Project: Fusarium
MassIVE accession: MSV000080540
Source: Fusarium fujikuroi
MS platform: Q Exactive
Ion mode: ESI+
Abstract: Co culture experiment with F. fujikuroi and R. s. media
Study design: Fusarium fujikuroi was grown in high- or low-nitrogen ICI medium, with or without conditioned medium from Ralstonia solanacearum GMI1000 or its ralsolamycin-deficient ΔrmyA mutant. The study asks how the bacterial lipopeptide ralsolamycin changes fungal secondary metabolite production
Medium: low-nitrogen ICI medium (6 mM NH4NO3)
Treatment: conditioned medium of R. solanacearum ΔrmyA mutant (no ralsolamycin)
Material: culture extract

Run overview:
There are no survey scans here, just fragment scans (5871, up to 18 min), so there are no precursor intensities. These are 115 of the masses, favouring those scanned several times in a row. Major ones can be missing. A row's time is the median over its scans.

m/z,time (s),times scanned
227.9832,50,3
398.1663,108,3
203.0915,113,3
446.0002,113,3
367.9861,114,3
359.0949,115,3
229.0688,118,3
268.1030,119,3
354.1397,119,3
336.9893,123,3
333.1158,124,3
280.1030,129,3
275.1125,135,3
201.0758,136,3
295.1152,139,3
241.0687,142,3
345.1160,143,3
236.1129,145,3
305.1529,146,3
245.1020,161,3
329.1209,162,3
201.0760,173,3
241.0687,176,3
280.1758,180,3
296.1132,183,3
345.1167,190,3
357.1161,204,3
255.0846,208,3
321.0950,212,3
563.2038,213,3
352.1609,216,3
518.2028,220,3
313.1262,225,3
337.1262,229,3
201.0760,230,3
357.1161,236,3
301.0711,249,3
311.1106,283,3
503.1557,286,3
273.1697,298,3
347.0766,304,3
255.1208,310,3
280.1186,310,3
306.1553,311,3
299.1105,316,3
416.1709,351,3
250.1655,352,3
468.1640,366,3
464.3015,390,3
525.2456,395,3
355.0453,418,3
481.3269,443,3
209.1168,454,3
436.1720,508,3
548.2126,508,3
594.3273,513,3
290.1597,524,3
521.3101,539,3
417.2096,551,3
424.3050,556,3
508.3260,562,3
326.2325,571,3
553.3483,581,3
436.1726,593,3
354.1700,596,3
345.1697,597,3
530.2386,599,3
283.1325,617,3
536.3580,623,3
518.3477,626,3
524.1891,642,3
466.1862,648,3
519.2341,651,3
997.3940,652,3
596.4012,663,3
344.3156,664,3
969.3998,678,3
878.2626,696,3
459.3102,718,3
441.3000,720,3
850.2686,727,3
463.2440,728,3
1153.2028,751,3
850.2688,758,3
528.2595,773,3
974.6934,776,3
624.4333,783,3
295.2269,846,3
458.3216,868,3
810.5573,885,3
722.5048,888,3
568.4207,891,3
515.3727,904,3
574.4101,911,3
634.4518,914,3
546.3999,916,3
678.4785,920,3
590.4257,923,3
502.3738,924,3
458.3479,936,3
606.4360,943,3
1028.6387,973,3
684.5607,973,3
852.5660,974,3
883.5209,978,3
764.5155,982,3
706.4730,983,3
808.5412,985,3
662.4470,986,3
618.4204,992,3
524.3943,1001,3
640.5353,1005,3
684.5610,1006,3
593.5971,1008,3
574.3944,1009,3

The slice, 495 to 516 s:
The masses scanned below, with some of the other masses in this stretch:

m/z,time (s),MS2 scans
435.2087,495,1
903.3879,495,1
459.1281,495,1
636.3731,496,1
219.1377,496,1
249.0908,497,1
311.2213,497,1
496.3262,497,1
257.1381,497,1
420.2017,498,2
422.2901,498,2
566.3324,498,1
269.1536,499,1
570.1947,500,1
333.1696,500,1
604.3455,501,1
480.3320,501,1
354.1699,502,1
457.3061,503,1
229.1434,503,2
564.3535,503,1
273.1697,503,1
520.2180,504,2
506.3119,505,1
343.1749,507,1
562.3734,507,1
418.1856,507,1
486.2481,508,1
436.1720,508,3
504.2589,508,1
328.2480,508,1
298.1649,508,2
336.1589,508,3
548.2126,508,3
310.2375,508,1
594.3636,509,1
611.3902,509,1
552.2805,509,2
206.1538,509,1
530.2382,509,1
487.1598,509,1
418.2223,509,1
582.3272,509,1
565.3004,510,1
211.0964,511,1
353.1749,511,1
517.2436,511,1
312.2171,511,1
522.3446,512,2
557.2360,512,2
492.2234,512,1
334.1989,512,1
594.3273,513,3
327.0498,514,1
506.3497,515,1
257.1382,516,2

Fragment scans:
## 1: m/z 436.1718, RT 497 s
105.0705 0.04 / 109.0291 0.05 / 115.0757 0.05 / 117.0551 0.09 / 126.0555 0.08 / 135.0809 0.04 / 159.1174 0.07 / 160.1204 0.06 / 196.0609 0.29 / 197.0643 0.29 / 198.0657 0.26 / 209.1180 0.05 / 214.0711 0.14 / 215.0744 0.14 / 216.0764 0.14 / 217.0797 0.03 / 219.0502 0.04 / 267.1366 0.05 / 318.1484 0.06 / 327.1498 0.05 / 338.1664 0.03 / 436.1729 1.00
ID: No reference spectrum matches. No confident formula. Low-mass fragments fit 159.1174 C12H15+, 135.0809 C9H11O+, 126.0555 C6H8NO2+, 117.0551 C5H9O3+, 115.0757 C6H11O2+, 109.0291 C6H5O2+, 105.0705 C8H9+.

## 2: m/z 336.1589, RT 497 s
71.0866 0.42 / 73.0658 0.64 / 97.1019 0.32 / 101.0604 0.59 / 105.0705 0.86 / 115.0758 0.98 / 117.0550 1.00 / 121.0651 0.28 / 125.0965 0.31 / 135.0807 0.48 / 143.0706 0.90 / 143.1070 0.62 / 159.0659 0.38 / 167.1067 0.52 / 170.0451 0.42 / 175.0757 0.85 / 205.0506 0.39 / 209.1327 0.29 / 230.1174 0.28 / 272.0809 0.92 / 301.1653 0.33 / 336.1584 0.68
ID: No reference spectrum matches. No confident formula. Low-mass fragments fit 159.0659 C7H11O4+, 143.1070 C8H15O2+, 143.0706 C7H11O3+, 125.0965 C8H13O+, 121.0651 C8H9O+, 117.0550 C5H9O3+, 115.0758 C6H11O2+, 105.0705 C8H9+, 101.0604 C5H9O2+, 97.1019 C7H13+, 73.0658 C4H9O+.

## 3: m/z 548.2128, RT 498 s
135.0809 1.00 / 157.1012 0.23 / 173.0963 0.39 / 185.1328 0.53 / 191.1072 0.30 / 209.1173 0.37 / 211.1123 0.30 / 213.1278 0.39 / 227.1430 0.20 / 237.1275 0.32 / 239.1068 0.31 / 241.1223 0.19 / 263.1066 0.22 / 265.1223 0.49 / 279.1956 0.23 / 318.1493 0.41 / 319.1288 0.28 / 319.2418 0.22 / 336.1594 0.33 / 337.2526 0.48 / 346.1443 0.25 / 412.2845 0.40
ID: Likely formula C27H33NO11 ([M+H]+, ion C27H34NO11+). Estimated probability 0.78.
Assigned peaks: 135.0809 C9H11O+; 157.1012 C12H13+; 173.0963 C12H13O+; 185.1328 C14H17+; 191.1072 C12H15O2+; 209.1173 C12H17O3+; 211.1123 C15H15O+; 213.1278 C15H17O+; 227.1430 C16H19O+; 237.1275 C17H17O+; 239.1068 C16H15O2+; 241.1223 C16H17O2+; 263.1066 C18H15O2+; 265.1223 C18H17O2+; 279.1956 C17H27O3+; 318.1493 C21H20NO2+; 319.1288 C13H21NO8+•; 319.2418 C24H31+; 336.1594 C21H22NO3+

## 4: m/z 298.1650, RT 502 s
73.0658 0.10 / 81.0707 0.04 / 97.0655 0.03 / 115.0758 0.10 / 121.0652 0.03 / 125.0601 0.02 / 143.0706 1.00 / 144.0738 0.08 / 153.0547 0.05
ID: Likely formula C15H20O5 ([M+NH4]+, ion C15H24NO5+). Estimated probability 0.86.
Assigned peaks: 73.0658 C4H9O+; 81.0707 C6H9+; 115.0758 C6H11O2+ loss of C9H13NO3; 143.0706 C7H11O3+ loss of C8H13NO2; 153.0547 C8H9O3+ loss of C7H15NO2

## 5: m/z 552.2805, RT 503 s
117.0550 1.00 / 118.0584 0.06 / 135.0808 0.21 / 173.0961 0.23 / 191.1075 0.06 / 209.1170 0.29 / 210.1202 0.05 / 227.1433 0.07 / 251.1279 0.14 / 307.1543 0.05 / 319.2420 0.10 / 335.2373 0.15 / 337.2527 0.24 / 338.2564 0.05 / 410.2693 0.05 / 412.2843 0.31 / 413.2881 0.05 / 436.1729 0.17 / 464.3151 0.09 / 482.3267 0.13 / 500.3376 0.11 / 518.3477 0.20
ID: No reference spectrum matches. Formula candidates: C28H42NO10+ 0.53. Top candidate: [M+NH4]+ of C28H38O10. Under C28H42NO10+: assigned product ions: 410.2693 C26H36NO3+, 337.2527 C24H33O+, 335.2373 C24H31O+, 319.2420 C24H31+, 307.1543 C17H23O5+, 251.1279 C14H19O4+, 227.1433 C16H19O+, 209.1170 C12H17O3+, 191.1075 C12H15O2+, 173.0961 C12H13O+, 135.0808 C9H11O+, 117.0550 C5H9O3+.

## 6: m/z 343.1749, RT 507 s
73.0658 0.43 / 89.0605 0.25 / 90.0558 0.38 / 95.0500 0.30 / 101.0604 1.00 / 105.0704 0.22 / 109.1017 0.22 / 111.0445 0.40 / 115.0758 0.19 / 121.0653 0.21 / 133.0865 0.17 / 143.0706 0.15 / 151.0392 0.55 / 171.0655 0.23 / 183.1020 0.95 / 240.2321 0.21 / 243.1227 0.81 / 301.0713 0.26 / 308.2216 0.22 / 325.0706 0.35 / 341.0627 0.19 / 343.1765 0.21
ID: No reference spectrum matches. No confident formula. Low-mass fragments fit 143.0706 C7H11O3+, 133.0865 C6H13O3+, 121.0653 C8H9O+, 115.0758 C6H11O2+, 111.0445 C6H7O2+, 109.1017 C8H13+, 105.0704 C8H9+, 101.0604 C5H9O2+, 95.0500 C6H7O+, 90.0558 C3H8NO2+, 89.0605 C4H9O2+, 73.0658 C4H9O+.

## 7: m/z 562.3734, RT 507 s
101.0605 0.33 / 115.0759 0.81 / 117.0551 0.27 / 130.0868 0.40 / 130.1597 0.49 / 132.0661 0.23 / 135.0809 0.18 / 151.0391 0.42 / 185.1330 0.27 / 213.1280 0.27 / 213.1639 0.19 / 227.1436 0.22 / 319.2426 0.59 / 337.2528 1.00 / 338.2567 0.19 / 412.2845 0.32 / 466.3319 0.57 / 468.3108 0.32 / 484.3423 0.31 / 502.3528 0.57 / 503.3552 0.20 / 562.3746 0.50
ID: Ion C32H52NO7+; neutral C32H51NO7, RDBE 8; structure open.
Assigned peaks: 101.0605 C5H9O2+; 115.0759 C6H11O2+; 117.0551 C5H9O3+; 130.0868 C6H12NO2+; 130.1597 C8H20N+; 132.0661 C5H10NO3+; 135.0809 C9H11O+; 151.0391 C8H7O3+; 185.1330 C14H17+; 213.1280 C15H17O+; 213.1639 C16H21+; 227.1436 C16H19O+; 337.2528 C24H33O+; 412.2845 C26H38NO3+ loss of C6H14O4; 466.3319 C30H44NO3+; 468.3108 C29H42NO4+; 484.3423 C30H46NO4+ loss of C2H6O3; 502.3528 C30H48NO5+ loss of C2H4O2; 562.3746 C32H52NO7+ (precursor)

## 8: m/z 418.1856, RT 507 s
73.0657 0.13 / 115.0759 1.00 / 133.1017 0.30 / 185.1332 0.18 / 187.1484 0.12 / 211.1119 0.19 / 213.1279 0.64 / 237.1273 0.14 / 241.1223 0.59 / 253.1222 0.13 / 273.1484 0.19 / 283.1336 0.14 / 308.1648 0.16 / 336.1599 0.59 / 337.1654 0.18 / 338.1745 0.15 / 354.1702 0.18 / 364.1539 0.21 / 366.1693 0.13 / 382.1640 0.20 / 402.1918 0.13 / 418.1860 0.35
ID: Likely formula C22H27NO7 ([M+H]+, ion C22H28NO7+). Estimated probability 0.97.
Assigned peaks: 73.0657 C4H9O+; 115.0759 C6H11O2+; 133.1017 C10H13+; 185.1332 C14H17+; 187.1484 C14H19+; 211.1119 C15H15O+; 213.1279 C15H17O+; 237.1273 C17H17O+ loss of C5H11NO6; 241.1223 C16H17O2+ loss of C6H11NO5; 253.1222 C17H17O2+ loss of C5H11NO5; 273.1484 C17H21O3+ loss of C5H7NO4; 283.1336 C18H19O3+ loss of C4H9NO4; 308.1648 C20H22NO2+ loss of C2H6O5; 336.1599 C21H22NO3+; 338.1745 C18H26O6+•; 354.1702 C21H24NO4+ loss of CH2O2 + H2O; 364.1539 C19H24O7+•; 366.1693 C19H26O7+•; 418.1860 C22H28NO7+ (precursor)

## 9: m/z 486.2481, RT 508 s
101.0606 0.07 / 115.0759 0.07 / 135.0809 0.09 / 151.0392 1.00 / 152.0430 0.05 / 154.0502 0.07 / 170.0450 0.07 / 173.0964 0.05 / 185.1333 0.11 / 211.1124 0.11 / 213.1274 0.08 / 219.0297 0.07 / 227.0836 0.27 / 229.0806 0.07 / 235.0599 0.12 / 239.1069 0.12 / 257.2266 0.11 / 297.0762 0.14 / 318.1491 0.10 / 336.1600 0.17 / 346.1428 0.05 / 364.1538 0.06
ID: Best ion formula, uncertain: C27H36NO7+. Estimated probability 0.79.
Assigned peaks: 101.0606 C5H9O2+; 115.0759 C6H11O2+; 135.0809 C9H11O+; 151.0392 C8H7O3+; 154.0502 C7H8NO3+; 170.0450 C7H8NO4+; 173.0964 C12H13O+; 185.1333 C14H17+; 211.1124 C15H15O+; 213.1274 C15H17O+; 219.0297 C11H7O5+; 235.0599 C12H11O5+; 239.1069 C16H15O2+; 257.2266 C19H29+; 297.0762 C17H13O5+ loss of C10H23NO2; 336.1600 C21H22NO3+ loss of C6H14O4

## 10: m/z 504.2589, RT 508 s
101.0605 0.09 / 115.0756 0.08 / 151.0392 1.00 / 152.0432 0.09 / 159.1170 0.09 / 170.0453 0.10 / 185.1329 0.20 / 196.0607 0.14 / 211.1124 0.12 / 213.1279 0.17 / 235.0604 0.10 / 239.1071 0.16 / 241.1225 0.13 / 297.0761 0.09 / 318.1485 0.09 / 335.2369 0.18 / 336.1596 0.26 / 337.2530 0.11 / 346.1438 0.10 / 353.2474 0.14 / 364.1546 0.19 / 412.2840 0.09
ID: Best ion formula, uncertain: C27H38NO8+. Estimated probability 0.58.
Assigned peaks: 101.0605 C5H9O2+; 115.0756 C6H11O2+; 151.0392 C8H7O3+; 159.1170 C12H15+; 170.0453 C7H8NO4+; 185.1329 C14H17+; 196.0607 C9H10NO4+; 211.1124 C15H15O+; 213.1279 C15H17O+; 235.0604 C12H11O5+; 239.1071 C16H15O2+; 241.1225 C16H17O2+; 335.2369 C24H31O+ loss of C3H7NO7; 336.1596 C18H24O6+•; 337.2530 C24H33O+ loss of C3H5NO7; 353.2474 C24H33O2+ loss of C3H5NO6; 364.1546 C19H24O7+•

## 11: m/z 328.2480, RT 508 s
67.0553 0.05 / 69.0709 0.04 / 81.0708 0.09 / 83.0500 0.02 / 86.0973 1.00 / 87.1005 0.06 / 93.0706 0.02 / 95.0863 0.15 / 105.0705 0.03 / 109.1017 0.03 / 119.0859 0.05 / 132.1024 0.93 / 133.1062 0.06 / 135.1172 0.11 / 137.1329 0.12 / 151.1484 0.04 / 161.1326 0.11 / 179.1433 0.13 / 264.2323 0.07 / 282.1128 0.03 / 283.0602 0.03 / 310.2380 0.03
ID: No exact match. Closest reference: 3-hydroxydecanoyl leucine, CCCCCCCC(O)CC(=O)NC(CC(C)C)C(=O)O ([M+H]+ 302.2326), shifted by +26.0157 (+C2H2). Ion C18H34NO4+, neutral C18H33NO4. Suggests C2H2 more (two carbons and a double bond). Treat the relationship as a lead only.
Assigned peaks: 67.0553 C5H7+; 69.0709 C5H9+; 81.0708 C6H9+; 86.0973 C5H12N+; 93.0706 C7H9+; 95.0863 C7H11+; 105.0705 C8H9+; 109.1017 C8H13+; 119.0859 C9H11+; 132.1024 C6H14NO2+ loss of C12H20O2; 135.1172 C10H15+ loss of C8H19NO4; 137.1329 C10H17+ loss of C8H17NO4; 161.1326 C12H17+; 179.1433 C12H19O+ loss of C6H15NO3; 264.2323 C17H30NO+ loss of CH2O2 + H2O; 310.2380 C18H32NO3+ loss of H2O

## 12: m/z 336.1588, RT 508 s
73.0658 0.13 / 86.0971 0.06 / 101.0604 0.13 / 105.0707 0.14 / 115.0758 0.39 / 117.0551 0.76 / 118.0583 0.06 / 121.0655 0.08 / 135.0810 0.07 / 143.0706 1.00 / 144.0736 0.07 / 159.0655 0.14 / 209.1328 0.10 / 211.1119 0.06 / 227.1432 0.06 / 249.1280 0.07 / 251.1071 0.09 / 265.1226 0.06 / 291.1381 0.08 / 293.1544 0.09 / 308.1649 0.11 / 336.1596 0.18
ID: Composition C21H22NO3+; not identified further. Estimated probability 0.93.
Assigned peaks: 73.0658 C4H9O+; 86.0971 C5H12N+; 101.0604 C5H9O2+; 105.0707 C8H9+; 115.0758 C6H11O2+; 117.0551 C5H9O3+; 121.0655 C8H9O+; 135.0810 C9H11O+; 143.0706 C7H11O3+ loss of C14H11N; 209.1328 C16H17+ loss of C5H5NO3; 211.1119 C15H15O+ loss of C6H7NO2; 227.1432 C16H19O+ loss of C5H3NO2; 249.1280 C18H17O+ loss of C3H5NO2; 251.1071 C17H15O2+ loss of C4H7NO; 265.1226 C18H17O2+ loss of C3H5NO; 291.1381 C20H19O2+ loss of CH3NO; 293.1544 C20H21O2+ loss of HNCO; 308.1649 C20H22NO2+ loss of CO; 336.1596 C21H22NO3+ (precursor)

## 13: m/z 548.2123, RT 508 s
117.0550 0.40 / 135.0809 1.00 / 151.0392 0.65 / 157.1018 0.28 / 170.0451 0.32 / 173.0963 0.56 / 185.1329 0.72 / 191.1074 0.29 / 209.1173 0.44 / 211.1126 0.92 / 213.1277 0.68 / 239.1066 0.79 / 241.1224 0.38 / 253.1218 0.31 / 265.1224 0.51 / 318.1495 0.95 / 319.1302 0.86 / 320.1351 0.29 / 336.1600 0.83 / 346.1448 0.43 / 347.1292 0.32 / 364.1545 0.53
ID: Likely formula C27H33NO11 ([M+H]+, ion C27H34NO11+). Estimated probability 0.77.
Assigned peaks: 117.0550 C5H9O3+; 135.0809 C9H11O+; 151.0392 C8H7O3+; 157.1018 C12H13+; 170.0451 C7H8NO4+; 173.0963 C12H13O+; 185.1329 C14H17+; 191.1074 C12H15O2+; 209.1173 C12H17O3+; 211.1126 C15H15O+; 213.1277 C15H17O+; 239.1066 C16H15O2+; 241.1224 C16H17O2+; 265.1224 C18H17O2+; 318.1495 C21H20NO2+; 336.1600 C21H22NO3+; 364.1545 C22H22NO4+ loss of C5H12O7

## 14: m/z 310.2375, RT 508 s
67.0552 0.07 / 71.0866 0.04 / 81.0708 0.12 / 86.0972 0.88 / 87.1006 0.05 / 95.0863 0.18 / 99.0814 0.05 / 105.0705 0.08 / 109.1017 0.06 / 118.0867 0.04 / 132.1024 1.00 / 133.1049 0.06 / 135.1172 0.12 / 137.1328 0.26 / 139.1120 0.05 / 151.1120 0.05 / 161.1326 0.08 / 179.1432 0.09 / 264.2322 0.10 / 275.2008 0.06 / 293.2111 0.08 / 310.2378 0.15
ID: Comes out with scan 11, and together they fit one molecule, C18H33NO4, as [M+H]+ there and [M+H-H2O]+ here. The ion is then C18H32NO3+.
Assigned peaks: 67.0552 C5H7+; 81.0708 C6H9+; 86.0972 C5H12N+; 95.0863 C7H11+; 99.0814 C6H11O+; 105.0705 C8H9+; 109.1017 C8H13+; 132.1024 C6H14NO2+ loss of C12H18O; 135.1172 C10H15+ loss of C8H17NO3; 137.1328 C10H17+ loss of C8H15NO3; 139.1120 C9H15O+ loss of C9H17NO2; 151.1120 C10H15O+ loss of C8H17NO2; 161.1326 C12H17+ loss of C6H15NO3; 179.1432 C12H19O+ loss of C6H13NO2; 264.2322 C17H30NO+ loss of CH2O2; 275.2008 C18H27O2+ loss of H2O + NH3; 293.2111 C18H29O3+ loss of NH3; 310.2378 C18H32NO3+ (precursor)

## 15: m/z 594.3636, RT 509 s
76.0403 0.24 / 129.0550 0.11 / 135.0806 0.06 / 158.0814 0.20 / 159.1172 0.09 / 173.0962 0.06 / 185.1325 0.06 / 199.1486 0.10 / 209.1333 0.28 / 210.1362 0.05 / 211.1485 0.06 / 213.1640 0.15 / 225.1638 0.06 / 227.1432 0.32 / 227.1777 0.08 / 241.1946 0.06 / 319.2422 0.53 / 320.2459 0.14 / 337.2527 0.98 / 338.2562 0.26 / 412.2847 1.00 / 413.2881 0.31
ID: Likely formula C32H51NO9 ([M+H]+, ion C32H52NO9+). Estimated probability 0.79.
Assigned peaks: 76.0403 C2H6NO2+; 129.0550 C6H9O3+; 135.0806 C9H11O+; 158.0814 C7H12NO3+; 159.1172 C12H15+; 173.0962 C12H13O+; 185.1325 C14H17+; 199.1486 C15H19+; 209.1333 C16H17+; 211.1485 C16H19+; 213.1640 C16H21+; 225.1638 C17H21+; 227.1432 C16H19O+; 319.2422 C24H31+; 337.2527 C24H33O+; 412.2847 C26H38NO3+ loss of C6H14O6

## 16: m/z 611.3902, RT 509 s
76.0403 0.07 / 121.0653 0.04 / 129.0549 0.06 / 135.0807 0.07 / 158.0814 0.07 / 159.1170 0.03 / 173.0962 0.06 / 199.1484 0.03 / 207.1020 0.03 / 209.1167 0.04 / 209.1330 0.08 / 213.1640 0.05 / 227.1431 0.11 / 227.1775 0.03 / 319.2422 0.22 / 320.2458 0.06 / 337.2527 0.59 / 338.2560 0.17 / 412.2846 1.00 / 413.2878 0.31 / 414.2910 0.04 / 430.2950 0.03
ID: Comes out with scan 15, and the two masses fit one molecule, C32H51NO9, as [M+H]+ there and [M+NH4]+ here. That would make the ion C32H55N2O9+.
Assigned peaks: 76.0403 C2H6NO2+; 121.0653 C8H9O+; 129.0549 C6H9O3+; 135.0807 C9H11O+; 158.0814 C7H12NO3+; 173.0962 C12H13O+; 209.1330 C16H17+; 213.1640 C16H21+; 227.1431 C16H19O+; 319.2422 C24H31+; 412.2846 C23H40O6+•

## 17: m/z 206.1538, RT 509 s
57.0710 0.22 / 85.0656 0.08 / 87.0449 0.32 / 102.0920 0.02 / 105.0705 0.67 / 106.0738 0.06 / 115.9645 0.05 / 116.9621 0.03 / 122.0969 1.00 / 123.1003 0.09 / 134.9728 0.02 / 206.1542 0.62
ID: Likely formula C13H19NO ([M+H]+, ion C13H20NO+). The call may need more than this one scan. Estimated probability 0.70.
Candidates for C13H19NO [M+H]+, with the chance of each: 3-methyl-n-(2-phenylethyl)butanamide, CC(C)CC(=O)NCCc1ccccc1, p=0.09; N-(2-phenylethyl)pentanamide, CCCCC(=O)NCCc1ccccc1, p=0.05; none of these, p=0.86
Assigned peaks: 57.0710 C4H9+ loss of C9H11NO; 85.0656 C5H9O+ loss of C8H11N; 105.0705 C8H9+ loss of C5H11NO; 122.0969 C8H12N+ loss of C5H8O; 206.1542 C13H20NO+ (precursor)

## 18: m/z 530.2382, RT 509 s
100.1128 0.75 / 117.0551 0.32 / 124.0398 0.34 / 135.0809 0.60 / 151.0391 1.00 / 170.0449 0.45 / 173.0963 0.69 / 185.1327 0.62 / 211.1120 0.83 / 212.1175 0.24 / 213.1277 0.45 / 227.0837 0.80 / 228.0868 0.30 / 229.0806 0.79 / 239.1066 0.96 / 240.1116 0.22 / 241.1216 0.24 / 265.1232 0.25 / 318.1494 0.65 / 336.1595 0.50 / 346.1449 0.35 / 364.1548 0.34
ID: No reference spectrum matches. No confident formula. Low-mass fragments fit 135.0809 C9H11O+, 124.0398 C6H6NO2+, 117.0551 C5H9O3+, 100.1128 C6H14N+.

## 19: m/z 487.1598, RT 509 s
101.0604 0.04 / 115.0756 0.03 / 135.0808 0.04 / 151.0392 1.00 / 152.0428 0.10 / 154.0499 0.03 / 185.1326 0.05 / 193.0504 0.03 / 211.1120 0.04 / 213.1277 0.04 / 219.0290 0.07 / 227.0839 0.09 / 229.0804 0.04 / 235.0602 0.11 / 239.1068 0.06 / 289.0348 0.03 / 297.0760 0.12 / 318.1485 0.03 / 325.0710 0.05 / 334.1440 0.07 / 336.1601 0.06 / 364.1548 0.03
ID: Best ion formula, uncertain: C25H27O10+. Estimated probability 0.65.
Assigned peaks: 151.0392 C8H7O3+; 185.1326 C14H17+; 211.1120 C15H15O+; 219.0290 C11H7O5+; 235.0602 C12H11O5+; 239.1068 C16H15O2+; 297.0760 C17H13O5+ loss of C8H14O5; 325.0710 C18H13O6+ loss of C7H14O4

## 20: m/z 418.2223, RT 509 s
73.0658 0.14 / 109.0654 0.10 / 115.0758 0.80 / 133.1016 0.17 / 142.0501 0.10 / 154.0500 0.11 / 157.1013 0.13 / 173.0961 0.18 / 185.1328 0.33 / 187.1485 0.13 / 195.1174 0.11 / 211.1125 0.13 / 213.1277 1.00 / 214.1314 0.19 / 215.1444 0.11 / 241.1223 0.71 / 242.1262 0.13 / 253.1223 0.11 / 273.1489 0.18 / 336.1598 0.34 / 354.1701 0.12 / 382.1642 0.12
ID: Composition C23H32NO6+; not identified further. Estimated probability 0.99.
Assigned peaks: 73.0658 C4H9O+; 109.0654 C7H9O+; 115.0758 C6H11O2+; 133.1016 C10H13+; 142.0501 C6H8NO3+; 154.0500 C7H8NO3+; 157.1013 C12H13+; 173.0961 C12H13O+; 185.1328 C14H17+; 187.1485 C14H19+; 195.1174 C15H15+; 211.1125 C15H15O+; 213.1277 C15H17O+; 215.1444 C15H19O+; 241.1223 C16H17O2+ loss of C7H15NO4; 253.1223 C17H17O2+ loss of C6H15NO4; 273.1489 C17H21O3+ loss of C6H11NO3; 336.1598 C21H22NO3+; 354.1701 C21H24NO4+

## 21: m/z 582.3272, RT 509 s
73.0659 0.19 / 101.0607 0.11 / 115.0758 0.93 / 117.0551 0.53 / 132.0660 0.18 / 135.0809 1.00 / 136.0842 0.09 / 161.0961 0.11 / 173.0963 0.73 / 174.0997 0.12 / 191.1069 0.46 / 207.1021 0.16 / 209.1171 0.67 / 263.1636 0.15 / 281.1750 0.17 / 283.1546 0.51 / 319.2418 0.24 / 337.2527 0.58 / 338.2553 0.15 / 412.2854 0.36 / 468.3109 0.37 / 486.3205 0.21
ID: Composition C30H48NO10+; not identified further. Estimated probability 0.96. Likely class: Benzene and substituted derivatives.
Assigned peaks: 73.0659 C4H9O+; 101.0607 C5H9O2+; 115.0758 C6H11O2+; 117.0551 C5H9O3+; 135.0809 C9H11O+; 161.0961 C11H13O+; 173.0963 C12H13O+; 191.1069 C12H15O2+; 207.1021 C12H15O3+; 209.1171 C12H17O3+; 281.1750 C16H25O4+; 283.1546 C15H23O5+; 319.2418 C24H31+; 337.2527 C24H33O+; 412.2854 C26H38NO3+ loss of C4H10O7; 468.3109 C29H42NO4+; 486.3205 C26H46O8+•

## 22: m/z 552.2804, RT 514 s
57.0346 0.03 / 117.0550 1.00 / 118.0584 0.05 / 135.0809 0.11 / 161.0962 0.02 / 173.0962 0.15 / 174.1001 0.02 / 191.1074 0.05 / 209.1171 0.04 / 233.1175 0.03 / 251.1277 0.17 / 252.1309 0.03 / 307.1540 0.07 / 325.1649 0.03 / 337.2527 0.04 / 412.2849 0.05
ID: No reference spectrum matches. Formula candidates: C28H42NO10+ 0.79. Top candidate: [M+NH4]+ of C28H38O10. Under C28H42NO10+: fragment formulas: 412.2849 C26H38NO3+, 307.1540 C17H23O5+, 251.1277 C14H19O4+, 191.1074 C12H15O2+, 173.0962 C12H13O+, 135.0809 C9H11O+, 117.0550 C5H9O3+.

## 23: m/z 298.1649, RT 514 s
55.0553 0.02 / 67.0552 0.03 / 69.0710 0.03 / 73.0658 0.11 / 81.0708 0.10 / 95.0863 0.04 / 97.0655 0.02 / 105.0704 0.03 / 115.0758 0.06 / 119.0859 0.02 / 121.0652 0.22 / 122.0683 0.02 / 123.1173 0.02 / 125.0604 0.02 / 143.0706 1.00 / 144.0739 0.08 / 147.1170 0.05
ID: Likely formula C15H20O5 ([M+NH4]+, ion C15H24NO5+). Estimated probability 0.85.
Assigned peaks: 73.0658 C4H9O+; 81.0708 C6H9+; 115.0758 C6H11O2+ loss of C9H13NO3; 121.0652 C8H9O+ loss of C7H15NO4; 143.0706 C7H11O3+ loss of C8H13NO2; 147.1170 C11H15+ loss of C4H9NO5

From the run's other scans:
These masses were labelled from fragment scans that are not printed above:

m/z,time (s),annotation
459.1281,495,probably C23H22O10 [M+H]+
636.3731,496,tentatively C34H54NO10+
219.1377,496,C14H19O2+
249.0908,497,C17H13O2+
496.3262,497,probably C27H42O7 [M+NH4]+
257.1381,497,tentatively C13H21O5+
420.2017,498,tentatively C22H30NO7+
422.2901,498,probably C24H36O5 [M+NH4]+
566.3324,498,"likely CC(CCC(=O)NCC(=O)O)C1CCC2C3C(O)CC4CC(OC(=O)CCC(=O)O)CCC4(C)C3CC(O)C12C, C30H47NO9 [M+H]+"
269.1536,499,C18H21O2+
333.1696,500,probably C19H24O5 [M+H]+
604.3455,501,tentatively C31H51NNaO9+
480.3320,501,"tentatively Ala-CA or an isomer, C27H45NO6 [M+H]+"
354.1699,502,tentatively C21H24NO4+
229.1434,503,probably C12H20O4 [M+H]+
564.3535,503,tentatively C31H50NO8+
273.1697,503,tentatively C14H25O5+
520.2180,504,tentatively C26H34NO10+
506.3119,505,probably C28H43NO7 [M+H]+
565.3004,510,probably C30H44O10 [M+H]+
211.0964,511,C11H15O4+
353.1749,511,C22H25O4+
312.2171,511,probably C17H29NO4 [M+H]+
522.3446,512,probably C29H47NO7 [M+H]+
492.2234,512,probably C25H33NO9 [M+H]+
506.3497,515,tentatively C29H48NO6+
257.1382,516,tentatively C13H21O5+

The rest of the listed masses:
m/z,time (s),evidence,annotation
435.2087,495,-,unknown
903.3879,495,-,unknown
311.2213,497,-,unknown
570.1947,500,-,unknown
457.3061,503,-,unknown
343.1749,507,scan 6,unknown
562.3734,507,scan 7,C32H52NO7+
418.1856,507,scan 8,probably C22H27NO7 [M+H]+
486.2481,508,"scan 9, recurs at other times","tentatively C27H36NO7+ (perhaps background, or a peak's tail)"
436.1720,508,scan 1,unknown
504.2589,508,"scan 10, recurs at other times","tentatively C27H38NO8+ (perhaps background, or a peak's tail)"
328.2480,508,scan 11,probably C18H33NO4 [M+H]+
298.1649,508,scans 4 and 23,probably C15H20O5 [M+NH4]+
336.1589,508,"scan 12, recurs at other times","C21H22NO3+ (perhaps background, or a peak's tail)"
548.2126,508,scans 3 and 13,probably C27H33NO11 [M+H]+
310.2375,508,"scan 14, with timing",probably [M+H-H2O]+ of the molecule that gives 328.2480 (C18H33NO4)
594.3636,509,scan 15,probably C32H51NO9 [M+H]+
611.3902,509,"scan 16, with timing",probably [M+NH4]+ of the molecule that gives 594.3636 (C32H51NO9)
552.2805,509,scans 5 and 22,unknown
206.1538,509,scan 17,probably C13H19NO [M+H]+
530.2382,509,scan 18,unknown
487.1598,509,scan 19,tentatively C25H27O10+
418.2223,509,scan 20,C23H32NO6+
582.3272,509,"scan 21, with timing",probably [M+NH4]+ of the molecule that gives 565.3004 (C30H44O10)
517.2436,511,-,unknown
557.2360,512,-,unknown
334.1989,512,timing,probably [M+Na]+ of the molecule that gives 312.2171 (C17H29NO4)
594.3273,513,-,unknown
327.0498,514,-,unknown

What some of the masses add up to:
- At 508 s, 2 masses probably come from one molecule, C18H33NO4: 328.2480 [M+H]+ and 310.2375 [M+H-H2O]+.
- At 509 s, 2 masses probably come from one molecule, C32H51NO9: 594.3636 [M+H]+ and 611.3902 [M+NH4]+.
- At 510 s, 2 masses probably come from one molecule, C30H44O10: 565.3004 [M+H]+ and 582.3272 [M+NH4]+.
- At 511 s, 2 masses probably come from one molecule, C17H29NO4: 312.2171 [M+H]+ and 334.1989 [M+Na]+.